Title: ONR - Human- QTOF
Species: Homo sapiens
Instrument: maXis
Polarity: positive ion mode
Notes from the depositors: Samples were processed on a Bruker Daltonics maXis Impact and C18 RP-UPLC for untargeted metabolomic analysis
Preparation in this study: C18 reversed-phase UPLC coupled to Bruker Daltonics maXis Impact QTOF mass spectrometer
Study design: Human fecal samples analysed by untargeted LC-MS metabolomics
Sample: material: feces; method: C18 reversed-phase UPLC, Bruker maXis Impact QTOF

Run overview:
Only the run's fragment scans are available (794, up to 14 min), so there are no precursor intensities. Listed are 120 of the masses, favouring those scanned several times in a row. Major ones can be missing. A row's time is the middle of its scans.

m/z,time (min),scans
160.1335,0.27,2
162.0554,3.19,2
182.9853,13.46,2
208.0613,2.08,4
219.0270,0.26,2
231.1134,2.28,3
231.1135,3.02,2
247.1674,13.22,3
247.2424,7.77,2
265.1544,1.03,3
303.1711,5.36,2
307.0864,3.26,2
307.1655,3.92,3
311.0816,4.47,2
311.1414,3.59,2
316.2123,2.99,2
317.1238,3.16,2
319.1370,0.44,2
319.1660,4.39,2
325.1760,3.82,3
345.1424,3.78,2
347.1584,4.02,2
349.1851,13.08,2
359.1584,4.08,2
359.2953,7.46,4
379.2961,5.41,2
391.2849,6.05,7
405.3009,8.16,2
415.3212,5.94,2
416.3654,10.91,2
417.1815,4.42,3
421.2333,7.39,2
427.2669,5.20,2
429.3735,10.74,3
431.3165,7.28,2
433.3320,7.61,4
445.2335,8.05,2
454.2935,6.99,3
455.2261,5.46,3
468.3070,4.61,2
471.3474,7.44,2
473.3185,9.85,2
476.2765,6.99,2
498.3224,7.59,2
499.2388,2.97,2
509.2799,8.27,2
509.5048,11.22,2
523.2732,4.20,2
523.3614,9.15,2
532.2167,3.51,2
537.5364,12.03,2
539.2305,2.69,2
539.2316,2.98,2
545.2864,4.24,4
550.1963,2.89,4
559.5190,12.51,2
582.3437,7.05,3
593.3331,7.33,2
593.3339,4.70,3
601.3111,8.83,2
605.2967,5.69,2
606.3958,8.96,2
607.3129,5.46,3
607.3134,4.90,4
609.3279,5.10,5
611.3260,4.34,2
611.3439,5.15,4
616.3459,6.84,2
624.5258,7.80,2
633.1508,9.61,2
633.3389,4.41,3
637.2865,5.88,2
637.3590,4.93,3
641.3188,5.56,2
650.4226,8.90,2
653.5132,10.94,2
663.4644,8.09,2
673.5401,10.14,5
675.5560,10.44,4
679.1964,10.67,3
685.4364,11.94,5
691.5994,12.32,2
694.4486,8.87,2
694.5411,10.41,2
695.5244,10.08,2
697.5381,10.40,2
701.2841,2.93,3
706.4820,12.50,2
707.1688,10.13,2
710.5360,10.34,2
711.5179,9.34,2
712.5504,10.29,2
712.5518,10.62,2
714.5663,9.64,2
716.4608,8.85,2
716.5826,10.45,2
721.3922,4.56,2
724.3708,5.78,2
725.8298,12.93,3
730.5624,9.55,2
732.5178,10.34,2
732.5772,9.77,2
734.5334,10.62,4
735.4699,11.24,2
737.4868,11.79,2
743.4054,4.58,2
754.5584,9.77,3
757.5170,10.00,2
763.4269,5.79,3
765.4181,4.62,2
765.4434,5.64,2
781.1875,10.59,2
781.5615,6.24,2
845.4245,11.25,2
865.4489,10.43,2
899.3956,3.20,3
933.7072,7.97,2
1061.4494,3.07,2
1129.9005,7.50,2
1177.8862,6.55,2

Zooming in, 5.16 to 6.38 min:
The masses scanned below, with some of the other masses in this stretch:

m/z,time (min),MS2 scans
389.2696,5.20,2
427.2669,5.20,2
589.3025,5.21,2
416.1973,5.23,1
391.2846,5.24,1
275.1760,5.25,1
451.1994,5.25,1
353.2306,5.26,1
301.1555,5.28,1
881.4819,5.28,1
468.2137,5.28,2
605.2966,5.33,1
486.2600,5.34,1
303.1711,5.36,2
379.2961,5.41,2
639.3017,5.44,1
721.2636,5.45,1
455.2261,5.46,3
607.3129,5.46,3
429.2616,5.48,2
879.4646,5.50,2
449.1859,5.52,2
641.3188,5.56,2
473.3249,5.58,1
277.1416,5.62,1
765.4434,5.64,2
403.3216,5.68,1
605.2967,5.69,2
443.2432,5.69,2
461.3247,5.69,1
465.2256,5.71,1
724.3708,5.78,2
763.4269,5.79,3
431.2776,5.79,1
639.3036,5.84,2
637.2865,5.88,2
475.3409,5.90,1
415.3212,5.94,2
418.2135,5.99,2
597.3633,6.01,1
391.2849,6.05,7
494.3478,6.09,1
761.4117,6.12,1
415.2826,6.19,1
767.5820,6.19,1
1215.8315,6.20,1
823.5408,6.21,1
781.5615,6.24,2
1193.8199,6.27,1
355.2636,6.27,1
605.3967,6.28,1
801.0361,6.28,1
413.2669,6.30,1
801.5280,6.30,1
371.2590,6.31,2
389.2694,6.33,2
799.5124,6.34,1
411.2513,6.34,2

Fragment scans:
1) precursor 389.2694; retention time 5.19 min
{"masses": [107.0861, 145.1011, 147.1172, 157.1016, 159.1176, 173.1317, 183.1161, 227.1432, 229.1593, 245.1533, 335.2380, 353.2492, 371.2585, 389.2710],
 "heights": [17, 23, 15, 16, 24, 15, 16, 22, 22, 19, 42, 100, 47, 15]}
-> Composition C24H37O4+; not identified further. Estimated probability 1.00. Likely class: Steroids and steroid derivatives.
Annotated peaks: 107.0861 C8H11+; 145.1011 C11H13+; 147.1172 C11H15+; 157.1016 C12H13+; 159.1176 C12H15+; 227.1432 C16H19O+; 229.1593 C16H21O+; 335.2380 C24H31O+; 353.2492 C24H33O2+; 371.2585 C24H35O3+; 389.2710 C24H37O4+ (precursor)

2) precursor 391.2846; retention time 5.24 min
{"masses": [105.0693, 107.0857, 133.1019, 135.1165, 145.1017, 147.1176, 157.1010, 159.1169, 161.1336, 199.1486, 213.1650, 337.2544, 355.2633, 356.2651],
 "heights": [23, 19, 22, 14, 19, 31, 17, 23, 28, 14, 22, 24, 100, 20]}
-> Composition C24H39O4+; not identified further. Estimated probability 1.00.
Annotated peaks: 105.0693 C8H9+; 107.0857 C8H11+; 133.1019 C10H13+; 135.1165 C10H15+; 145.1017 C11H13+; 147.1176 C11H15+; 157.1010 C12H13+; 159.1169 C12H15+; 161.1336 C12H17+; 199.1486 C15H19+; 213.1650 C16H21+; 337.2544 C24H33O+; 355.2633 C24H35O2+

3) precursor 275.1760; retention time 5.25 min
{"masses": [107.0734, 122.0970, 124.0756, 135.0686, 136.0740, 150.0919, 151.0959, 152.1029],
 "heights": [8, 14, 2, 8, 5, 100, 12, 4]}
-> Level 4: C16H22N2O2 | [M+H]+.
Annotated peaks: 122.0970 C8H12N+; 150.0919 C9H12NO+

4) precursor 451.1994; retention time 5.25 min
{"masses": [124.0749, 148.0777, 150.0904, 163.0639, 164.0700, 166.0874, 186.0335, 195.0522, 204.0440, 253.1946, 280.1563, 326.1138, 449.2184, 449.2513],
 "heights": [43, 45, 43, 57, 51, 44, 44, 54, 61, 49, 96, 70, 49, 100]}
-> Unassigned.

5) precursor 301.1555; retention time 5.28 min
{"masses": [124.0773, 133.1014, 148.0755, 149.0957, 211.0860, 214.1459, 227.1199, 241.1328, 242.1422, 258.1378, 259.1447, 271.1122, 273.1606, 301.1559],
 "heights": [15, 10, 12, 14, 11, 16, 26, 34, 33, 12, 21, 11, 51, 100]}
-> Composition C17H21N2O3+; not identified further. Estimated probability 0.90.
Annotated peaks: 133.1014 C10H13+; 148.0755 C9H10NO+; 149.0957 C10H13O+; 242.1422 C15H18N2O+•; 258.1378 C15H18N2O2+•; 259.1447 C15H19N2O2+; 273.1606 C16H21N2O2+; 301.1559 C17H21N2O3+ (precursor)

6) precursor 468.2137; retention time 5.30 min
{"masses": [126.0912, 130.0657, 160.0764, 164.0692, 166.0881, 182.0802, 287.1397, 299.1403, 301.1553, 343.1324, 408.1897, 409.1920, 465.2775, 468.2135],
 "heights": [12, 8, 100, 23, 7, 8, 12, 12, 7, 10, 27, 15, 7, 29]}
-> Tentative composition C25H30N3O6+. Estimated probability 0.53.
Annotated peaks: 126.0912 C7H12NO+; 130.0657 C9H8N+; 160.0764 C10H10NO+; 287.1397 C16H19N2O3+; 299.1403 C17H19N2O3+; 301.1553 C17H21N2O3+; 468.2135 C25H30N3O6+ (precursor)

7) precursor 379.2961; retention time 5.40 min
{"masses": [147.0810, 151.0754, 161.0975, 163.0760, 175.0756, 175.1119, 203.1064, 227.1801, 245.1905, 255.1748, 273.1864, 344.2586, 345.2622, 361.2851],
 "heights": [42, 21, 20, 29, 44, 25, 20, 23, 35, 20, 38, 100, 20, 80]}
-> Tentative composition C22H39N2O3+. Estimated probability 0.54.
Annotated peaks: 147.0810 C10H11O+; 151.0754 C9H11O2+; 161.0975 C11H13O+; 163.0760 C10H11O2+; 175.0756 C11H11O2+; 175.1119 C12H15O+; 203.1064 C13H15O2+; 245.1905 C17H25O+; 344.2586 C22H34NO2+; 361.2851 C22H37N2O2+

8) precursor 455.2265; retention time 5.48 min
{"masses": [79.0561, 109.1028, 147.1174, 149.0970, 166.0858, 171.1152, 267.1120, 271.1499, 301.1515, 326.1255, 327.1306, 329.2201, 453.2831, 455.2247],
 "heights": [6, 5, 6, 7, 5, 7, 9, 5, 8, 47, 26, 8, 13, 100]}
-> Tentative composition C21H36NaO9+. This scan alone may not settle the call.

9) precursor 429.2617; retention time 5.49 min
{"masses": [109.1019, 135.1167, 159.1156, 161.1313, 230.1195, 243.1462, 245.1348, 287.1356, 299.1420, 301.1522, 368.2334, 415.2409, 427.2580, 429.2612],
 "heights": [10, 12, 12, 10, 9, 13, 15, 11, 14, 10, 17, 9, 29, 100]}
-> Tentative composition C24H38NaO5+.

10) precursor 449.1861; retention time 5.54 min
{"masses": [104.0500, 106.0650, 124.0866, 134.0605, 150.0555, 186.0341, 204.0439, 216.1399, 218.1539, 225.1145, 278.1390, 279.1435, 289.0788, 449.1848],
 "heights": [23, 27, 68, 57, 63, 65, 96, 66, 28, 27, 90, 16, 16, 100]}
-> Ion C21H29N4O5S+, likely [M+H]+ of C21H28N4O5S; structure open. This scan alone may not settle the call. Estimated probability 0.75.
Annotated peaks: 104.0500 C7H6N+; 106.0650 C7H8N+; 124.0866 C6H10N3+; 134.0605 C8H8NO+; 150.0555 C8H8NO2+; 204.0439 C6H10N3O3S+; 216.1399 C14H18NO+; 218.1539 C14H20NO+; 225.1145 C13H13N4+; 278.1390 C15H20NO4+; 449.1848 C21H29N4O5S+ (precursor)

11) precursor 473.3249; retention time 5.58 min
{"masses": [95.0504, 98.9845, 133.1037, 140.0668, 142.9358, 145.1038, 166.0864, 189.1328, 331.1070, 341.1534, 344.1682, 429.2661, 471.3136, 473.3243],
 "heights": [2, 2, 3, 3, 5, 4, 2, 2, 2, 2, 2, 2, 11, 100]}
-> Unassigned.

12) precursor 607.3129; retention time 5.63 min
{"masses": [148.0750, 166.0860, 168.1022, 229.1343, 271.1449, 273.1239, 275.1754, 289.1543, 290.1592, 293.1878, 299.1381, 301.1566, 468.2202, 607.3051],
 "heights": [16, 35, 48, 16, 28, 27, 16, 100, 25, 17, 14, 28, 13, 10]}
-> Tentative composition C33H43N4O7+. Estimated probability 0.51.
Annotated peaks: 148.0750 C7H8N4+•; 166.0860 C9H12NO2+; 168.1022 C9H14NO2+; 229.1343 C14H17N2O+; 271.1449 C16H19N2O2+; 273.1239 C15H17N2O3+; 275.1754 C16H23N2O2+; 293.1878 C16H25N2O3+; 299.1381 C14H21NO6+•; 301.1566 C17H21N2O3+; 468.2202 C30H30NO4+

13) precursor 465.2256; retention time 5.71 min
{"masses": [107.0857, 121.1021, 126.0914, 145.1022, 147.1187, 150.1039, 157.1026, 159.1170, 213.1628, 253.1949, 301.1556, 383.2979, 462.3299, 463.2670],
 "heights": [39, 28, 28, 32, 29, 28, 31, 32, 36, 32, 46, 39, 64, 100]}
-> Tentative composition C26H34NaO6+.

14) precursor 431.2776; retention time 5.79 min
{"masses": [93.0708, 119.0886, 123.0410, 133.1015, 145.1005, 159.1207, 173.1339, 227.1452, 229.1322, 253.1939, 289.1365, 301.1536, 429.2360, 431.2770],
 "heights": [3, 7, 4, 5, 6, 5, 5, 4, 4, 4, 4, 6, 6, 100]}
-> Tentative composition C24H40NaO5+.

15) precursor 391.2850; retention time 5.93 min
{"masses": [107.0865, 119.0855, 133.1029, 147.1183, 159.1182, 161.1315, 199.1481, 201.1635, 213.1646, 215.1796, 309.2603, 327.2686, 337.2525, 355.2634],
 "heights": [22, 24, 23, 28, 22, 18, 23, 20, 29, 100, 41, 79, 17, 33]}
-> Putatively 12-Ketolithocholic acid (C24H38O4, [M+H]+): C1(=O)CC2C(CCC3CC(O)CCC32C)C2CCC(C(C)CCC(=O)O)C12C.
Annotated peaks: 107.0865 C8H11+; 119.0855 C9H11+; 147.1183 C11H15+; 159.1182 C12H15+; 199.1481 C15H19+; 201.1635 C15H21+; 213.1646 C16H21+; 215.1796 C16H23+; 327.2686 C23H35O+; 337.2525 C24H33O+; 355.2634 C24H35O2+

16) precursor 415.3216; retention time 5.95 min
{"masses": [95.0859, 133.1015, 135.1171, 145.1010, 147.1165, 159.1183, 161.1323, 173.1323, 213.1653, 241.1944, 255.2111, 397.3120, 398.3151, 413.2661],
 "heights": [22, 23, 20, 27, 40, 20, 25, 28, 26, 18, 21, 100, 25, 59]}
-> Likely trihydroxycholestanoic acid, CC(CCCC(C)C1CCC2C3C(O)CC4CC(O)CCC4(C)C3CC(O)C12C)C(=O)O or a close isomer (C27H46O5, [M+H-2H2O]+). Estimated probability 0.80. Likely class: Steroids and steroid derivatives.
Chance of each structure for C27H46O5 [M+H-2H2O]+: trihydroxycholestanoic acid, CC(CCCC(C)C1CCC2C3C(O)CC4CC(O)CCC4(C)C3CC(O)C12C)C(=O)O (0.13); CC(CCCC(C)C1CC(O)C2C3C(O)CC4CC(O)CCC4(C)C3CCC12C)C(=O)O (0.06); CCC1C(O)C2C(CC(O)C3(C)C(C(C)CC(C)C(=O)O)CCC23)C2(C)CCC(O)CC12 (0.04); not listed (0.77)
Annotated peaks: 95.0859 C7H11+; 133.1015 C10H13+; 135.1171 C10H15+; 145.1010 C11H13+; 147.1165 C11H15+; 161.1323 C12H17+; 173.1323 C13H17+; 213.1653 C16H21+; 255.2111 C19H27+; 397.3120 C27H41O2+

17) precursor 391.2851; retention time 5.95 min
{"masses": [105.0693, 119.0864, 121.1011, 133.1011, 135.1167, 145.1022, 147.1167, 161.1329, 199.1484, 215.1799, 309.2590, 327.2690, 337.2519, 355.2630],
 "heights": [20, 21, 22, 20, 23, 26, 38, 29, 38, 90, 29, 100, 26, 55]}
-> [M+H]+, C24H38O4, CC(CCC(=O)O)C1CCC2C3CCC4CC(O)CCC4(C)C3CC(=O)C12C, 12-Ketolithocholic acid [level 2]. (Steroids and steroid derivatives).
Annotated peaks: 105.0693 C8H9+; 119.0864 C9H11+; 121.1011 C9H13+; 133.1011 C10H13+; 135.1167 C10H15+; 145.1022 C11H13+; 147.1167 C11H15+; 161.1329 C12H17+; 199.1484 C15H19+; 215.1799 C16H23+; 309.2590 C23H33+; 327.2690 C23H35O+; 355.2630 C24H35O2+

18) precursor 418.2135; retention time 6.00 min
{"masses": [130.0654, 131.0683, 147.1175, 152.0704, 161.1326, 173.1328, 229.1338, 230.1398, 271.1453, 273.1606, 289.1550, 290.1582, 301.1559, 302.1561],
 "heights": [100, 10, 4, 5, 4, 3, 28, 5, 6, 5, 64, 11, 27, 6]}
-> Ion C25H28N3O3+, likely [M+H]+ of C25H27N3O3; structure open. Estimated probability 0.87.
Annotated peaks: 130.0654 C9H8N+; 152.0704 C8H10NO2+; 229.1338 C14H17N2O+; 271.1453 C16H19N2O2+; 273.1606 C16H21N2O2+; 289.1550 C16H21N2O3+; 301.1559 C17H21N2O3+

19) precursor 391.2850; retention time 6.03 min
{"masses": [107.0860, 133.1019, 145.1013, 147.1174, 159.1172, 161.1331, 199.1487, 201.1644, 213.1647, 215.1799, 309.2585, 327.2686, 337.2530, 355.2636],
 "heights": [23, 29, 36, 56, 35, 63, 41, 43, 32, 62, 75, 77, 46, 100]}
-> [M+H]+ of 12-Ketolithocholic acid (C24H38O4); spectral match. C(=O)(O)CCC(C)C1CCC2C3CCC4CC(O)CCC4(C)C3CC(=O)C12C Regioisomers cannot be ruled out by MS2.
Annotated peaks: 107.0860 C8H11+; 133.1019 C10H13+; 145.1013 C11H13+; 147.1174 C11H15+; 159.1172 C12H15+; 161.1331 C12H17+; 199.1487 C15H19+; 201.1644 C15H21+; 213.1647 C16H21+; 215.1799 C16H23+; 309.2585 C23H33+; 327.2686 C23H35O+; 337.2530 C24H33O+; 355.2636 C24H35O2+

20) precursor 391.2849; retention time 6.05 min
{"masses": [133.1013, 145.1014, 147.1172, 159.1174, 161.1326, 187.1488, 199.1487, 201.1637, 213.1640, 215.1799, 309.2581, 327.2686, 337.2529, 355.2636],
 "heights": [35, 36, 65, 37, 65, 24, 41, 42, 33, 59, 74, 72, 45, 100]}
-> 12-Ketolithocholic acid, C24H38O4, [M+H]+, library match (level 2). SMILES CC(CCC(=O)O)C1CCC2C3CCC4CC(O)CCC4(C)C3CC(=O)C12C.
Annotated peaks: 133.1013 C10H13+; 145.1014 C11H13+; 147.1172 C11H15+; 159.1174 C12H15+; 161.1326 C12H17+; 187.1488 C14H19+; 199.1487 C15H19+; 201.1637 C15H21+; 213.1640 C16H21+; 215.1799 C16H23+; 309.2581 C23H33+; 327.2686 C23H35O+; 337.2529 C24H33O+; 355.2636 C24H35O2+

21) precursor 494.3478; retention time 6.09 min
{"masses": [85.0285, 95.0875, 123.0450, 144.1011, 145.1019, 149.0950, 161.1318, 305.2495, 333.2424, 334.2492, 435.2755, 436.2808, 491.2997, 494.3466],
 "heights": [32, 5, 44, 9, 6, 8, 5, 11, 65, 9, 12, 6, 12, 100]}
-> acylcarnitine; CAR 21:4;O2; C28H47NO6; [M+H]+. The places of the oxygens and of any double bond are not determined.
Annotated peaks: 85.0285 C4H5O2+; 123.0450 C7H7O2+; 145.1019 C11H13+; 305.2495 C20H33O2+; 333.2424 C21H33O3+; 435.2755 C25H39O6+; 494.3466 C28H48NO6+ (precursor)

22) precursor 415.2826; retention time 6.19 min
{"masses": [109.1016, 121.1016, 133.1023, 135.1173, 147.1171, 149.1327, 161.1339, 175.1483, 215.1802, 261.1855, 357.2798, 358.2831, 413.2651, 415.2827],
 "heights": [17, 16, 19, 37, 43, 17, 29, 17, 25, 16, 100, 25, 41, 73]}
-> [M+Na]+ of C24H40O4: Deoxycholic acid, CC(CCC(=O)O)C1CCC2C3CCC4CC(O)CCC4(C)C3CC(O)C12C, or an isomer much like it. Estimated probability 0.94. Likely class: Steroids and steroid derivatives.
Chance of each structure for C24H40O4 [M+Na]+: Deoxycholic acid, CC(CCC(=O)O)C1CCC2C3CCC4CC(O)CCC4(C)C3CC(O)C12C (0.45); CC(CCC(=O)O)C1CCC2C3CCC4CC(O)CCC4(C)C3C(O)CC12C (0.06); ChenoDeoxyCholic acid, CC(CCC(=O)O)C1CCC2C3C(O)CC4CC(O)CCC4(C)C3CCC12C (0.05); CC(CCC(=O)O)C1CC(O)C2C3CCC4CC(O)CCC4(C)C3CCC12C (0.03); Avideoxycholic acid, CC(CCC(=O)O)C1C(O)CC2C3CCC4CC(O)CCC4(C)C3CCC21C (0.03); not listed (0.38)
Annotated peaks: 109.1016 C8H13+; 121.1016 C9H13+; 133.1023 C10H13+; 135.1173 C10H15+; 147.1171 C11H15+; 149.1327 C11H17+; 161.1339 C12H17+; 175.1483 C13H19+; 215.1802 C16H23+; 261.1855 C17H25O2+; 357.2798 C24H37O2+; 415.2827 C24H40NaO4+ (precursor)

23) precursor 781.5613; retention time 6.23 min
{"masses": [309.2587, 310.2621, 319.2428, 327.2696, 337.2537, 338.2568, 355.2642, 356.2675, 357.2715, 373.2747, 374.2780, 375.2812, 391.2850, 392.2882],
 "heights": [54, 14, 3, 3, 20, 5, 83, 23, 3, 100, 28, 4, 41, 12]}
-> Composition C48H77O8+; not identified further. Estimated probability 1.00.
Annotated peaks: 309.2587 C23H33+; 337.2537 C24H33O+; 355.2642 C24H35O2+; 373.2747 C24H37O3+; 391.2850 C24H39O4+

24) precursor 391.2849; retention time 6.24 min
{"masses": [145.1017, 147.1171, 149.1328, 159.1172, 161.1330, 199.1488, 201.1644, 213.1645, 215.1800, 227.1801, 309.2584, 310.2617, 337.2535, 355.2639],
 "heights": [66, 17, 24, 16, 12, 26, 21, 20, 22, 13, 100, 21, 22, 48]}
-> Neutral formula C24H38O4 ([M+H]+); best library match 12-Ketolithocholic acid, SMILES CC(CCC(=O)O)C1CCC2C3CCC4CC(O)CCC4(C)C3CC(=O)C12C. Isomers are not excluded.
Annotated peaks: 145.1017 C11H13+; 147.1171 C11H15+; 149.1328 C11H17+; 159.1172 C12H15+; 161.1330 C12H17+; 199.1488 C15H19+; 201.1644 C15H21+; 213.1645 C16H21+; 215.1800 C16H23+; 227.1801 C17H23+; 309.2584 C23H33+; 337.2535 C24H33O+; 355.2639 C24H35O2+

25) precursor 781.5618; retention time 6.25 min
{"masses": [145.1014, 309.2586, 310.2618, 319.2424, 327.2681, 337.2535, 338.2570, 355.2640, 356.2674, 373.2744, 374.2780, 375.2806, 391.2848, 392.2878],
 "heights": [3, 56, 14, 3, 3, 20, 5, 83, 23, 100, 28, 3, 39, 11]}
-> Composition C48H77O8+; not identified further. Estimated probability 1.00. Likely class: Steroids and steroid derivatives.
Annotated peaks: 309.2586 C23H33+; 337.2535 C24H33O+; 355.2640 C24H35O2+; 373.2744 C24H37O3+; 391.2848 C24H39O4+

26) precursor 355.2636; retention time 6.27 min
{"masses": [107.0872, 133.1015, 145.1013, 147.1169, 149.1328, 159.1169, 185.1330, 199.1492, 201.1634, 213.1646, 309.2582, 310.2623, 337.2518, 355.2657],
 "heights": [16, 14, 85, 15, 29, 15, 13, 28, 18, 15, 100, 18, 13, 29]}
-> Composition C24H35O2+; not identified further. Estimated probability 1.00. Likely class: Steroids and steroid derivatives. Possibly formed in the source.
Annotated peaks: 133.1015 C10H13+; 145.1013 C11H13+; 147.1169 C11H15+; 149.1328 C11H17+; 159.1169 C12H15+; 185.1330 C14H17+; 199.1492 C15H19+; 213.1646 C16H21+; 309.2582 C23H33+; 355.2657 C24H35O2+ (precursor)

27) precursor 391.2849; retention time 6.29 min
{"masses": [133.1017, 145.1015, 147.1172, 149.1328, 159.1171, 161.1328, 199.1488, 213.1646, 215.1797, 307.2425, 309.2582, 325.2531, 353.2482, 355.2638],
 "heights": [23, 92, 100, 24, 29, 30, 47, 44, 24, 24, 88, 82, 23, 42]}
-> Formula C24H38O4, ion [M+H]+. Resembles 12-Ketolithocholic acid (CC(CCC(=O)O)C1CCC2C3CCC4CC(O)CCC4(C)C3CC(=O)C12C) but not peak for peak; possibly an isomer.
Annotated peaks: 133.1017 C10H13+; 145.1015 C11H13+; 147.1172 C11H15+; 149.1328 C11H17+; 159.1171 C12H15+; 161.1328 C12H17+; 199.1488 C15H19+; 213.1646 C16H21+; 215.1797 C16H23+; 309.2582 C23H33+; 355.2638 C24H35O2+

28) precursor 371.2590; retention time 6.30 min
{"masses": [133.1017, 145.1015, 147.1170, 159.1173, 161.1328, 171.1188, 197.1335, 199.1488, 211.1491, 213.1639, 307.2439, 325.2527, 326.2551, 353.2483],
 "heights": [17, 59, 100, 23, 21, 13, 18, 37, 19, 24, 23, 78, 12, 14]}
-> Composition C24H35O3+; not identified further. Estimated probability 1.00. Likely class: Steroids and steroid derivatives.
Annotated peaks: 133.1017 C10H13+; 145.1015 C11H13+; 147.1170 C11H15+; 159.1173 C12H15+; 161.1328 C12H17+; 197.1335 C15H17+; 199.1488 C15H19+; 211.1491 C16H19+; 213.1639 C16H21+; 307.2439 C23H31+; 325.2527 C23H33O+; 353.2483 C24H33O2+

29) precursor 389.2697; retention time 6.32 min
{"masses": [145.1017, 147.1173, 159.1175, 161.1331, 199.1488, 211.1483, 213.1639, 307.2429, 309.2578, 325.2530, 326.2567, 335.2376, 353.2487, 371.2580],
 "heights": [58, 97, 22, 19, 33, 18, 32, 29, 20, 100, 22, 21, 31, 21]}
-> Composition C24H37O4+; not identified further. Estimated probability 1.00. Likely class: Steroids and steroid derivatives.
Annotated peaks: 145.1017 C11H13+; 147.1173 C11H15+; 159.1175 C12H15+; 161.1331 C12H17+; 199.1488 C15H19+; 211.1483 C16H19+; 213.1639 C16H21+; 307.2429 C23H31+; 309.2578 C23H33+; 325.2530 C23H33O+; 335.2376 C24H31O+; 353.2487 C24H33O2+; 371.2580 C24H35O3+

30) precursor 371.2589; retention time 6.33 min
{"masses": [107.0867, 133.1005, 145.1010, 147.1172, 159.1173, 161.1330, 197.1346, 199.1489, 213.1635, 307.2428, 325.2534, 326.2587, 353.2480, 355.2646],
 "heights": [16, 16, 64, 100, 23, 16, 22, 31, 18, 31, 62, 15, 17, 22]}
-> Composition C24H35O3+; not identified further. Estimated probability 1.00.
Annotated peaks: 107.0867 C8H11+; 145.1010 C11H13+; 147.1172 C11H15+; 159.1173 C12H15+; 161.1330 C12H17+; 199.1489 C15H19+; 213.1635 C16H21+; 307.2428 C23H31+; 325.2534 C23H33O+; 353.2480 C24H33O2+

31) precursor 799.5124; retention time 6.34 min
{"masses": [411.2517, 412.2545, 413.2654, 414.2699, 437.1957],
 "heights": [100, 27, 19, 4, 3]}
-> Composition C48H72NaO8+; not identified further. Estimated probability 1.00. Likely class: Steroids and steroid derivatives.
Annotated peaks: 411.2517 C24H36NaO4+

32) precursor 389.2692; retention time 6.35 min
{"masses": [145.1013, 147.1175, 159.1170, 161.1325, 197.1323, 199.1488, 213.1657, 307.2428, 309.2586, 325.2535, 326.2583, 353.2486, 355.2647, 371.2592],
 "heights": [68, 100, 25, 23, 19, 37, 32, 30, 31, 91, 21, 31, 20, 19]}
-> Composition C24H37O4+; not identified further. Estimated probability 1.00. Likely class: Steroids and steroid derivatives.
Annotated peaks: 145.1013 C11H13+; 147.1175 C11H15+; 159.1170 C12H15+; 161.1325 C12H17+; 197.1323 C15H17+; 199.1488 C15H19+; 307.2428 C23H31+; 309.2586 C23H33+; 325.2535 C23H33O+; 353.2486 C24H33O2+; 371.2592 C24H35O3+

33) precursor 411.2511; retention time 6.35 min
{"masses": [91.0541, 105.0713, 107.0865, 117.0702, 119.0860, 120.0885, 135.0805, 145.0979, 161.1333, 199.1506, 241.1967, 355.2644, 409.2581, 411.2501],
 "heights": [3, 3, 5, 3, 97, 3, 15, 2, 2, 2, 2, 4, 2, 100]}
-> Ion C24H36NaO4+, likely [M+Na]+ of C24H36O4; structure open. Estimated probability 0.95. Likely class: Steroids and steroid derivatives.
Chance of each structure for C24H36O4 [M+Na]+: 3,12-Diketocholanic acid, CC(CCC(=O)O)C1CCC2C3CCC4CC(=O)CCC4(C)C3CC(=O)C12C (0.45); 7alpha-hydroxy-3-oxochol-4-en-24-oate, CC(CCC(=O)O)C1CCC2C3C(O)CC4=CC(=O)CCC4(C)C3CCC12C (0.23); 3,6-Diketocholanic acid, CC(CCC(=O)O)C1CCC2C3CC(=O)C4CC(=O)CCC4(C)C3CCC12C (0.08); not listed (0.24)
Annotated peaks: 107.0865 C8H11+; 119.0860 C9H11+; 135.0805 C9H11O+; 411.2501 C24H36NaO4+ (precursor)

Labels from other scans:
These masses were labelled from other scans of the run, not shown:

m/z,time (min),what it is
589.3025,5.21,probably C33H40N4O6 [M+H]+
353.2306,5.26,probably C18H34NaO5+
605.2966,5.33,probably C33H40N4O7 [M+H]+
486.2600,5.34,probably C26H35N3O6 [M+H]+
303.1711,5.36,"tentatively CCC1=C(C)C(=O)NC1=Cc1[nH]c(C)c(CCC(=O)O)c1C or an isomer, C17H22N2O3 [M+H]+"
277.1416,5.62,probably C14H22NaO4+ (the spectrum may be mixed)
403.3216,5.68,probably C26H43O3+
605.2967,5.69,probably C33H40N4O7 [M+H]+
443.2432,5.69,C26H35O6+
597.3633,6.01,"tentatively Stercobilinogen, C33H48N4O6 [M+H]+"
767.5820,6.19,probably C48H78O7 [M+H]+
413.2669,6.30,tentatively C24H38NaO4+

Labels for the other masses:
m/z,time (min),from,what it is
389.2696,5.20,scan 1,C24H37O4+
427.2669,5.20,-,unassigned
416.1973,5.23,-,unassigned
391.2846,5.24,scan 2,C24H39O4+
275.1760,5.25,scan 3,probably C16H22N2O2 [M+H]+
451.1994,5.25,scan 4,unassigned
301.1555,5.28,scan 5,C17H21N2O3+
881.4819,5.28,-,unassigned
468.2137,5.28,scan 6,tentatively C25H30N3O6+
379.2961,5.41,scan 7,tentatively C22H39N2O3+
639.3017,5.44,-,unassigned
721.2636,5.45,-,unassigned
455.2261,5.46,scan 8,tentatively C21H36NaO9+
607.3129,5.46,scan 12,tentatively C33H43N4O7+
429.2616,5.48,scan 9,tentatively C24H38NaO5+
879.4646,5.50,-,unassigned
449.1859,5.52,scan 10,probably C21H28N4O5S [M+H]+
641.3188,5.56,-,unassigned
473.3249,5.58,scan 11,unassigned
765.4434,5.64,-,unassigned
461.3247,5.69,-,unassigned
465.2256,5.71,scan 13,tentatively C26H34NaO6+
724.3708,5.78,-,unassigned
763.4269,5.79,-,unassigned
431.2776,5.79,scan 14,tentatively C24H40NaO5+
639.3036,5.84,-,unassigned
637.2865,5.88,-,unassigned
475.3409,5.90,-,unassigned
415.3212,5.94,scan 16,"likely trihydroxycholestanoic acid or an isomer, C27H46O5 [M+H-2H2O]+"
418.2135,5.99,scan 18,probably C25H27N3O3 [M+H]+
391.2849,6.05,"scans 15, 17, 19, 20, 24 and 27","putatively 12-Ketolithocholic acid, C24H38O4 [M+H]+"
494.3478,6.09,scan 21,"CAR 21:4;O2, C28H47NO6 [M+H]+"
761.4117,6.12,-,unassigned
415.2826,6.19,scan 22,"Deoxycholic acid or an isomer, C24H40O4 [M+Na]+"
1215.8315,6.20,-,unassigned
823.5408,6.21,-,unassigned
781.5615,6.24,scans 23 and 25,C48H77O8+
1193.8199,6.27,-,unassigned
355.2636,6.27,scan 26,C24H35O2+
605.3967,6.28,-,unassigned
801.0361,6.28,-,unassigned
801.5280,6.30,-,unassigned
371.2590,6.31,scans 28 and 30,C24H35O3+
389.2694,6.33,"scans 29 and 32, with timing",probably [M+H]+ of the molecule that gives 411.2513 (C24H36O4)
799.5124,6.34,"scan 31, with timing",probably [2M+Na]+ of the molecule that gives 411.2513 (C24H36O4)
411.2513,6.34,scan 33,probably C24H36O4 [M+Na]+

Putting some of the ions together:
- At 6.34 min, 3 masses probably come from one molecule, C24H36O4: 411.2513 [M+Na]+, 389.2694 [M+H]+ and 799.5124 [2M+Na]+.